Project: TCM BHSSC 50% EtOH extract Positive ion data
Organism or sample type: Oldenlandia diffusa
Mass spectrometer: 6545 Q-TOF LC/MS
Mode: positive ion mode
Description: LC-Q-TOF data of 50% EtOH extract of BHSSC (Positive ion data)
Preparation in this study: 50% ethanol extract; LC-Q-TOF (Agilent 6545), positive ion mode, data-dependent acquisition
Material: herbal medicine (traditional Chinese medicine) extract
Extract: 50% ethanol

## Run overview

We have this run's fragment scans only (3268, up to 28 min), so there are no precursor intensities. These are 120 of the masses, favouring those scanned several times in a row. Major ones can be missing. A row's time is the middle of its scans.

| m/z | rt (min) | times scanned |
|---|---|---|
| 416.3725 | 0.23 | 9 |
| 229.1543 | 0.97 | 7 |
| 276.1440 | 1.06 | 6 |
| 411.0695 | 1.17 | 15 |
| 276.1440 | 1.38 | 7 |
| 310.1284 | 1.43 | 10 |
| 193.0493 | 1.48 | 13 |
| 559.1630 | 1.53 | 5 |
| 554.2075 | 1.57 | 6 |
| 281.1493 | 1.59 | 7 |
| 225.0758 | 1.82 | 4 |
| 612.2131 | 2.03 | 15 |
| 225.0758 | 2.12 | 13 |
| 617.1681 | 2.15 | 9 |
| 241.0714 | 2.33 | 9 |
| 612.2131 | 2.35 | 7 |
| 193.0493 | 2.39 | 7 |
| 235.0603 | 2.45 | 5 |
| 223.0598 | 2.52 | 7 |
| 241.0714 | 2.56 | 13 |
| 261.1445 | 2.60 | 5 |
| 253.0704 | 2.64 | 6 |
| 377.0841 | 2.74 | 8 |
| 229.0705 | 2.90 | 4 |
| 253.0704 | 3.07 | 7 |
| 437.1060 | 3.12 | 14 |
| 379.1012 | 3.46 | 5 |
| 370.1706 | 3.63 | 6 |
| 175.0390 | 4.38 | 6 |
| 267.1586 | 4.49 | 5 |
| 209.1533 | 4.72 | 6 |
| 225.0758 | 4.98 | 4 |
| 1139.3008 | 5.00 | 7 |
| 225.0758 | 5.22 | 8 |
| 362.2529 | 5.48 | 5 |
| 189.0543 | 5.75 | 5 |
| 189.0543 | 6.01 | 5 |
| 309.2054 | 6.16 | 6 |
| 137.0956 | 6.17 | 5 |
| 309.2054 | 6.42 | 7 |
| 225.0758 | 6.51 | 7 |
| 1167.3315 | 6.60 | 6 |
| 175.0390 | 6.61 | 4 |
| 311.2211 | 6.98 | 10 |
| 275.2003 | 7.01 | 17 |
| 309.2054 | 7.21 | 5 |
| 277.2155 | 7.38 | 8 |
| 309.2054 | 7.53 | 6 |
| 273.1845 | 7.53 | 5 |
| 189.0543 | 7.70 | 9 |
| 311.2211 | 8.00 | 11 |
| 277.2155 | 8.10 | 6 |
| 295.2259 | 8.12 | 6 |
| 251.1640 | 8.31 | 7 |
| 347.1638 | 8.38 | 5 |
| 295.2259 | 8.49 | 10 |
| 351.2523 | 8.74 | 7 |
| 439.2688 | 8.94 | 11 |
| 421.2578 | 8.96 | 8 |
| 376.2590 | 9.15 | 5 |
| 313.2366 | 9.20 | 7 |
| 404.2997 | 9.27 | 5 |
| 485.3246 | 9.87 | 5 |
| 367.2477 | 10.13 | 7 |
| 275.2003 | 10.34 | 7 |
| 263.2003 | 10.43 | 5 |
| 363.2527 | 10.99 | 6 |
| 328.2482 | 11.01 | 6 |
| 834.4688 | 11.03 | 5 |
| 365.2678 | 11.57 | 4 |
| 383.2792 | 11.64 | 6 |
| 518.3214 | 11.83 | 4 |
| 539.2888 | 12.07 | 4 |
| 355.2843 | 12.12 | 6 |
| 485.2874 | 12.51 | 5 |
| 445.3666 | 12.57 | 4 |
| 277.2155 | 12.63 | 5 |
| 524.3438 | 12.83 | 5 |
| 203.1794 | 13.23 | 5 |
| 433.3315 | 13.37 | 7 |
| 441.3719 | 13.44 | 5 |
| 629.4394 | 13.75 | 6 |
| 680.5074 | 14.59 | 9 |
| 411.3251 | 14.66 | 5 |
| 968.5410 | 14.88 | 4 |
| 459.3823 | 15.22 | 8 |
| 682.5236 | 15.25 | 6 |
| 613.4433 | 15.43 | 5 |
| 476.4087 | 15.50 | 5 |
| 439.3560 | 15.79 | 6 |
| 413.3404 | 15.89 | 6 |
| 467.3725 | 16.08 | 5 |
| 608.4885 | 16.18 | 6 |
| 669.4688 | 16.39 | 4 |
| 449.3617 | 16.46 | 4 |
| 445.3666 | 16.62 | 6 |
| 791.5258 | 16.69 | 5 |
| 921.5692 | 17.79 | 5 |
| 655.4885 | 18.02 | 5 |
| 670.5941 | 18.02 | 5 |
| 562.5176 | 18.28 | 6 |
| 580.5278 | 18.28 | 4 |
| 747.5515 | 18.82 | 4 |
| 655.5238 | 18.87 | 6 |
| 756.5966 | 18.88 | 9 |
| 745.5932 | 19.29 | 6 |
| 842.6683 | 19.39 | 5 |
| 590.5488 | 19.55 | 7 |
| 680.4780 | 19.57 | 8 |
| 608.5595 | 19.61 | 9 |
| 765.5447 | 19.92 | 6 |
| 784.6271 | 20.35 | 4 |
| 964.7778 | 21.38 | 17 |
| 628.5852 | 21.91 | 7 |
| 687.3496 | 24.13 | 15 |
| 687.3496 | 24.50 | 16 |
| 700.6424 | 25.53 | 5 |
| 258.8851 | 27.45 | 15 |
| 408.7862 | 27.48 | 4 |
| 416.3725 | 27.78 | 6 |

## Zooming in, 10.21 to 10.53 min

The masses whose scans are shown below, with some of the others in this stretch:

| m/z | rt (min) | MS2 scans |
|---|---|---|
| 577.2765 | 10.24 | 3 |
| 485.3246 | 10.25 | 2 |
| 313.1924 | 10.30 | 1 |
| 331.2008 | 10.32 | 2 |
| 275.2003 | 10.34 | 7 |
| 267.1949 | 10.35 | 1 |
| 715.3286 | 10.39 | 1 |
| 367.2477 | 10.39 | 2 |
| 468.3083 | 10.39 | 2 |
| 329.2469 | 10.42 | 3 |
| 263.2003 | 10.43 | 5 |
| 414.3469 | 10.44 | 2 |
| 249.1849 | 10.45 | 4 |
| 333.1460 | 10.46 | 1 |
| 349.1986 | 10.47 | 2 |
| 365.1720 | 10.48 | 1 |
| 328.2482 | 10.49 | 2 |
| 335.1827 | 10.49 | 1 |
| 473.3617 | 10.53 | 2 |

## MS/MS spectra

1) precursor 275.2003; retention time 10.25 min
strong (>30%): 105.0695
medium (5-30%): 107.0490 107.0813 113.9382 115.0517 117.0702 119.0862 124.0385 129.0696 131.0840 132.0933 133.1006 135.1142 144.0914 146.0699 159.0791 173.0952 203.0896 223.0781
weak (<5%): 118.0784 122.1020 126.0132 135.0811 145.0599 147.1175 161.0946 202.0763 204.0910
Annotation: Ion formula C18H27O2+; adduct and structure open. This scan alone may not settle the call.
Peaks: m/z 173.0952 C12H13O+ | m/z 159.0791 C11H11O+ | m/z 131.0840 C10H11+ | m/z 129.0696 C10H9+ | m/z 117.0702 C9H9+ | m/z 107.0490 C7H7O+ | m/z 105.0695 C8H9+

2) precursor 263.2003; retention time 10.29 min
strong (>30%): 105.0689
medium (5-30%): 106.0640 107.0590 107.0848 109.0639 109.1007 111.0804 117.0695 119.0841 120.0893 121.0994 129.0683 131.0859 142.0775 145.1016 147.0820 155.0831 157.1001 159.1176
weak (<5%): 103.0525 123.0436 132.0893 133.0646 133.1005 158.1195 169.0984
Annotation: Ion formula C17H27O2+; adduct and structure open.
Peaks: m/z 142.0775 C11H10+• | m/z 131.0859 C10H11+ | m/z 129.0683 C10H9+ | m/z 123.0436 C7H7O2+ | m/z 119.0841 C9H11+ | m/z 117.0695 C9H9+ | m/z 111.0804 C7H11O+ | m/z 109.1007 C8H13+ | m/z 109.0639 C7H9O+ | m/z 107.0848 C8H11+ | m/z 105.0689 C8H9+

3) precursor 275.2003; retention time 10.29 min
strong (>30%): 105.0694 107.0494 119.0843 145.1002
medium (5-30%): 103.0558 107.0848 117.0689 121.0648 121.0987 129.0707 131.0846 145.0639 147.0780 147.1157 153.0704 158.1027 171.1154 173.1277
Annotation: Ion formula C18H27O2+; adduct and structure open.
Peaks: m/z 171.1154 C13H15+ | m/z 147.1157 C11H15+ | m/z 145.1002 C11H13+ | m/z 145.0639 C10H9O+ | m/z 131.0846 C10H11+ | m/z 121.0648 C8H9O+ | m/z 119.0843 C9H11+ | m/z 117.0689 C9H9+ | m/z 107.0848 C8H11+ | m/z 107.0494 C7H7O+ | m/z 105.0694 C8H9+

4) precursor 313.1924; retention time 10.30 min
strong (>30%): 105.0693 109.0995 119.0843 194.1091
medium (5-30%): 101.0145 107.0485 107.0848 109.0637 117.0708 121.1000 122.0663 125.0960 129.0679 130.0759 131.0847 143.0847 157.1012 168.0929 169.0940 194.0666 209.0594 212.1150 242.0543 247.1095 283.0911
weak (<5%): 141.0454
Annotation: Low-mass fragments fit 143.0847 C11H11+, 131.0847 C10H11+, 125.0960 C8H13O+, 119.0843 C9H11+, 107.0848 C8H11+, 107.0485 C7H7O+, 105.0693 C8H9+. No formula scored well. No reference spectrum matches.

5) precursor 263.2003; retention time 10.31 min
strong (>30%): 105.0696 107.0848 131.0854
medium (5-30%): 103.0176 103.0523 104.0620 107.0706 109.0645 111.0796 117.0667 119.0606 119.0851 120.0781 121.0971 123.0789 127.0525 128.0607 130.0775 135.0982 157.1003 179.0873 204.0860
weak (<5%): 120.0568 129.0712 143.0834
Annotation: Ion formula C17H27O2+; adduct and structure open.
Peaks: m/z 131.0854 C10H11+ | m/z 130.0775 C10H10+• | m/z 123.0789 C8H11O+ | m/z 119.0851 C9H11+ | m/z 111.0796 C7H11O+ | m/z 109.0645 C7H9O+ | m/z 107.0848 C8H11+ | m/z 105.0696 C8H9+ | m/z 104.0620 C8H8+•

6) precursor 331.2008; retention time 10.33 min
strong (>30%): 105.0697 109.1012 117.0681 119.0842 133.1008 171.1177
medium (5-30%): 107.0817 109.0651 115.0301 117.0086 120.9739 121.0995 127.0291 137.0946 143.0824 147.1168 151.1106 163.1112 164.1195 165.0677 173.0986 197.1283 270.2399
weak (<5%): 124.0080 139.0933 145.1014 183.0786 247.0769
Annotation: Ion formula probably C19H27N2O3+.
Peaks: m/z 197.1283 C10H17N2O2+ | m/z 183.0786 C13H11O+ | m/z 163.1112 C11H15O+ | m/z 151.1106 C10H15O+ | m/z 147.1168 C11H15+ | m/z 137.0946 C9H13O+ | m/z 119.0842 C9H11+ | m/z 109.1012 C8H13+ | m/z 109.0651 C7H9O+ | m/z 107.0817 C3H11N2O2+ | m/z 105.0697 C8H9+

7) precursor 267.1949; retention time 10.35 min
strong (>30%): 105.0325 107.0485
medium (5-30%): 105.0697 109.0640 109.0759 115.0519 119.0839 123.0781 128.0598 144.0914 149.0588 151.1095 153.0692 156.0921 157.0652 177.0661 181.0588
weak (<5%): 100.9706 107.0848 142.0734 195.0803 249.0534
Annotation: Ion formula probably C16H27O3+.
Peaks: m/z 109.0640 C7H9O+ | m/z 107.0485 C7H7O+ | m/z 105.0697 C8H9+ | m/z 105.0325 C7H5O+

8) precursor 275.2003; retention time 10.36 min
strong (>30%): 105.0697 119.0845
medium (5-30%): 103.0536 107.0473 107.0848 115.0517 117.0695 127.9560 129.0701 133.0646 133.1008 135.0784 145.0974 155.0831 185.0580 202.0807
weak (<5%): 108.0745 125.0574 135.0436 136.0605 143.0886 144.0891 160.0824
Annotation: Ion formula C18H27O2+; adduct and structure open.
Peaks: m/z 135.0436 C8H7O2+ | m/z 133.0646 C9H9O+ | m/z 129.0701 C10H9+ | m/z 119.0845 C9H11+ | m/z 117.0695 C9H9+ | m/z 107.0848 C8H11+ | m/z 105.0697 C8H9+ | m/z 103.0536 C8H7+

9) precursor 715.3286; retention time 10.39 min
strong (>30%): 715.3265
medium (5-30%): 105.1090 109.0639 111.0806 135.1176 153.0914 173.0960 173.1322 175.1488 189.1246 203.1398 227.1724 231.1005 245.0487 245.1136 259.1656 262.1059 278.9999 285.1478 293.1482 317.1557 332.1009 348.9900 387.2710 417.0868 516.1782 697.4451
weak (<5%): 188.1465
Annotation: Low-mass fragments fit 173.1322 C13H17+, 109.0639 C7H9O+. No formula scored well. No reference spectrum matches.

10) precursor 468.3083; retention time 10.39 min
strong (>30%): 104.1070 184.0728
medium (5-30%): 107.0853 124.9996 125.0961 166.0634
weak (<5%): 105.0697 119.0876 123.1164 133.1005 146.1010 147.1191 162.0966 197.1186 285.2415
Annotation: lysophosphatidylcholine; LPC 14:0; C22H46NO7P; [M+H]+.
Peaks: m/z 184.0728 C5H15NO4P+ | m/z 166.0634 C12H8N+ | m/z 125.0961 C8H13O+ | m/z 124.9996 C2H6O4P+ | m/z 107.0853 C8H11+ | m/z 104.1070 C5H14NO+

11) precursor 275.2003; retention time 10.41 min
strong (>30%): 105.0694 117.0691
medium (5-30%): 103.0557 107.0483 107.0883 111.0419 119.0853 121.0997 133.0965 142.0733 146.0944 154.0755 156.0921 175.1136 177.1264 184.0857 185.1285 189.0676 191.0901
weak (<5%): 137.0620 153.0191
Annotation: Ion formula C18H27O2+; adduct and structure open.
Peaks: m/z 177.1264 C12H17O+ loss of C6H10O | m/z 119.0853 C9H11+ | m/z 117.0691 C9H9+ | m/z 107.0483 C7H7O+ | m/z 105.0694 C8H9+
Chance of each structure for C18H26O2 [M+H]+: 0.17 Empenthrin, C#CC(OC(=O)C1C(C=C(C)C)C1(C)C)C(C)=CCC | 0.05 Cinmethylin, Cc1ccccc1COC1CC2(C(C)C)CCC1(C)O2 | 0.78 not listed

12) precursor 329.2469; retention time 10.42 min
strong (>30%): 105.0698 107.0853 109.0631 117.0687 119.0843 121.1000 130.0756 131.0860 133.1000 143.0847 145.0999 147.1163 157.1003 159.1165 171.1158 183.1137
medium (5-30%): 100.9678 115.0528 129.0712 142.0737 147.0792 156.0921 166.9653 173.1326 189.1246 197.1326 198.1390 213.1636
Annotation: Ion formula C22H33O2+; adduct and structure open.
Peaks: m/z 213.1636 C16H21+ | m/z 198.1390 C15H18+• | m/z 173.1326 C13H17+ | m/z 171.1158 C13H15+ | m/z 159.1165 C12H15+ | m/z 157.1003 C12H13+ | m/z 156.0921 C12H12+• | m/z 147.1163 C11H15+ | m/z 147.0792 C10H11O+ | m/z 145.0999 C11H13+ | m/z 143.0847 C11H11+ | m/z 119.0843 C9H11+ | m/z 117.0687 C9H9+ | m/z 115.0528 C9H7+ | m/z 107.0853 C8H11+ | m/z 105.0698 C8H9+

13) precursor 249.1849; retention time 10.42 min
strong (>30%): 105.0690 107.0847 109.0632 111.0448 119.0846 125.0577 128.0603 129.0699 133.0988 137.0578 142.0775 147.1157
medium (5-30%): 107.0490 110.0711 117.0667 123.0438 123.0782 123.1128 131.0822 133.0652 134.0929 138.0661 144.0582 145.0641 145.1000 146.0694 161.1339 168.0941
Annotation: Ion formula probably C16H25O2+. This scan alone may not settle the call.

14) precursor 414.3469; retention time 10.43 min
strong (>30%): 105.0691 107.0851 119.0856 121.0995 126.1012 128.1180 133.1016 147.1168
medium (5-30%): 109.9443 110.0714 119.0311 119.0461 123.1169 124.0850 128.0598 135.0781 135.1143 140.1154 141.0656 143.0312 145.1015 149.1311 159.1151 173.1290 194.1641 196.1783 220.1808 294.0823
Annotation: Ion formula probably C26H44N3O+.
Peaks: m/z 220.1808 C15H24O+• | m/z 194.1641 C11H20N3+ | m/z 159.1151 C12H15+ | m/z 149.1311 C11H17+ | m/z 147.1168 C11H15+ | m/z 135.0781 C7H9N3+• | m/z 128.1180 C6H14N3+ | m/z 126.1012 C6H12N3+ | m/z 123.1169 C9H15+ | m/z 119.0856 C9H11+ | m/z 110.0714 C5H8N3+ | m/z 107.0851 C8H11+ | m/z 105.0691 C8H9+
Chance of each structure for C26H43N3O [M+H]+: 0.11 CC1(C)CCCC2(C)C3=C(CCC12)C1(C)CCC2(C)NC(N)=NCC2C1(C)CC3O | 0.08 CC1(C)CCCC2(C)C3C(=CCC12)C1(C)CCC2(C)NC(=N)NCC2C1(C)CC3O | 0.05 CC1C2CCC3C4CC=C5CC(N(C)C(=O)N(C)C)CCC5(C)C4CCC32CN1C | 0.76 not listed

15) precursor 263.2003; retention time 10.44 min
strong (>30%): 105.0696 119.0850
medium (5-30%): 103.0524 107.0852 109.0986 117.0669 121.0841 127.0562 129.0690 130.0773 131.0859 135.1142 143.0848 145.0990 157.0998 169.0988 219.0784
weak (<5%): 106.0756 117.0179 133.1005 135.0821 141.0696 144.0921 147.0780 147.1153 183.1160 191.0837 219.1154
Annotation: Ion formula C17H27O2+; adduct and structure open. This scan alone may not settle the call.
Peaks: m/z 143.0848 C11H11+ | m/z 130.0773 C10H10+• | m/z 129.0690 C10H9+ | m/z 119.0850 C9H11+ | m/z 107.0852 C8H11+ | m/z 105.0696 C8H9+

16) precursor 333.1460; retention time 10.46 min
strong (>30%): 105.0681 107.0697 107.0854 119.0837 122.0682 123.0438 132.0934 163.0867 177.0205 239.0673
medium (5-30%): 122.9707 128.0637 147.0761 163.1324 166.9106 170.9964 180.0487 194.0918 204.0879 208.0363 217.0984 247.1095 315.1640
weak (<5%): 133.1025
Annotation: Low-mass fragments fit 163.1324 C8H19O3+, 147.0761 C5H11N2O3+, 123.0438 C7H7O2+, 107.0854 C8H11+, 107.0697 C4H11O3+. No formula scored well. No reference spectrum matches.

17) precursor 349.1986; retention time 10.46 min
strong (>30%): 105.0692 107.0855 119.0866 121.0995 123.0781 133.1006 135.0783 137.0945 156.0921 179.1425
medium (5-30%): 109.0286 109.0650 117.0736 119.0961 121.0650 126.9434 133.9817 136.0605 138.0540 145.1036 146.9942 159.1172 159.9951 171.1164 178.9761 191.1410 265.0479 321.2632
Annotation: Ion formula probably C18H30NaO5+. This ion alone may not settle the call.
Peaks: m/z 179.1425 C12H19O+ | m/z 171.1164 C13H15+ | m/z 156.0921 C12H12+• | m/z 137.0945 C9H13O+ | m/z 135.0783 C7H12NaO+ | m/z 123.0781 C6H12NaO+ | m/z 121.0650 C8H9O+ | m/z 109.0650 C7H9O+ | m/z 109.0286 C6H5O2+ | m/z 107.0855 C8H11+ | m/z 105.0692 C8H9+

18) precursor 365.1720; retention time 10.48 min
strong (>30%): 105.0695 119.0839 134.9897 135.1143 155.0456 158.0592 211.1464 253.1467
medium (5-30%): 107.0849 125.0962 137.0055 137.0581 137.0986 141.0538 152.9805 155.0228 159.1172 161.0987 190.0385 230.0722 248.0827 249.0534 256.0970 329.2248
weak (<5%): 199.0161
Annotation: Low-mass fragments fit 141.0538 C7H9O3+, 107.0849 C8H11+, 105.0695 C8H9+. No formula scored well. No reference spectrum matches.

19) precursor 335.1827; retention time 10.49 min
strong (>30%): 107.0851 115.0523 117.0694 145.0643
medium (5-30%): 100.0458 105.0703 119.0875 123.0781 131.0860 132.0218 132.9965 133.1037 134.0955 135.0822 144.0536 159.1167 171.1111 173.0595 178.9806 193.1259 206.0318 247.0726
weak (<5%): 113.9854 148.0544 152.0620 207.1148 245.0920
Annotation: Ion formula probably C17H28NaO5+. This ion alone may not settle the call.
Peaks: m/z 173.0595 C11H9O2+ | m/z 159.1167 C12H15+ | m/z 145.0643 C10H9O+ | m/z 123.0781 C6H12NaO+ | m/z 117.0694 C9H9+ | m/z 107.0851 C8H11+ | m/z 105.0703 C8H9+

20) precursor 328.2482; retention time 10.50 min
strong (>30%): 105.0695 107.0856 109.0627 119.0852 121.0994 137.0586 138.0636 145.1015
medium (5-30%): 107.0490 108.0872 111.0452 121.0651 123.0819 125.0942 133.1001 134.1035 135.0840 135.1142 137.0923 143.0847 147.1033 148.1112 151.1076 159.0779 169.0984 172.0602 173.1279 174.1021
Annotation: Ion formula probably C18H34NO4+. This ion alone may not settle the call.

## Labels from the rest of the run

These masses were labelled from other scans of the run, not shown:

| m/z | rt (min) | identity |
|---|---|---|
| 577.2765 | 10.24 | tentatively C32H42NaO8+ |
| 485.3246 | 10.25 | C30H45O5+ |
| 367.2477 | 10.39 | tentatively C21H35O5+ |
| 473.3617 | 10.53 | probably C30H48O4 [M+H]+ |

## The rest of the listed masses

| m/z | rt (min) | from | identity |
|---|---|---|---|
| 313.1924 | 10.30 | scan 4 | no label |
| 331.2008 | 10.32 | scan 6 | tentatively C19H27N2O3+ |
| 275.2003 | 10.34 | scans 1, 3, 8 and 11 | probably C18H27O2+ |
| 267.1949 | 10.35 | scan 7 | tentatively C16H27O3+ |
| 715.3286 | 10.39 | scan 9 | no label |
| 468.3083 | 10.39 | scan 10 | LPC 14:0, C22H46NO7P [M+H]+ |
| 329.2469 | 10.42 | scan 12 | C22H33O2+ |
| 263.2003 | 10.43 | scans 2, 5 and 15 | C17H27O2+ |
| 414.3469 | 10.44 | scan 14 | tentatively C26H44N3O+ |
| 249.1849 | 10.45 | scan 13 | tentatively C16H25O2+ |
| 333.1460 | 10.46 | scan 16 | no label |
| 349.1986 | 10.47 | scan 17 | tentatively C18H30NaO5+ |
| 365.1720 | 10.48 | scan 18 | no label |
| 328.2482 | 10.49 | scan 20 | tentatively C18H34NO4+ |
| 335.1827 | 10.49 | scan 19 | tentatively C17H28NaO5+ |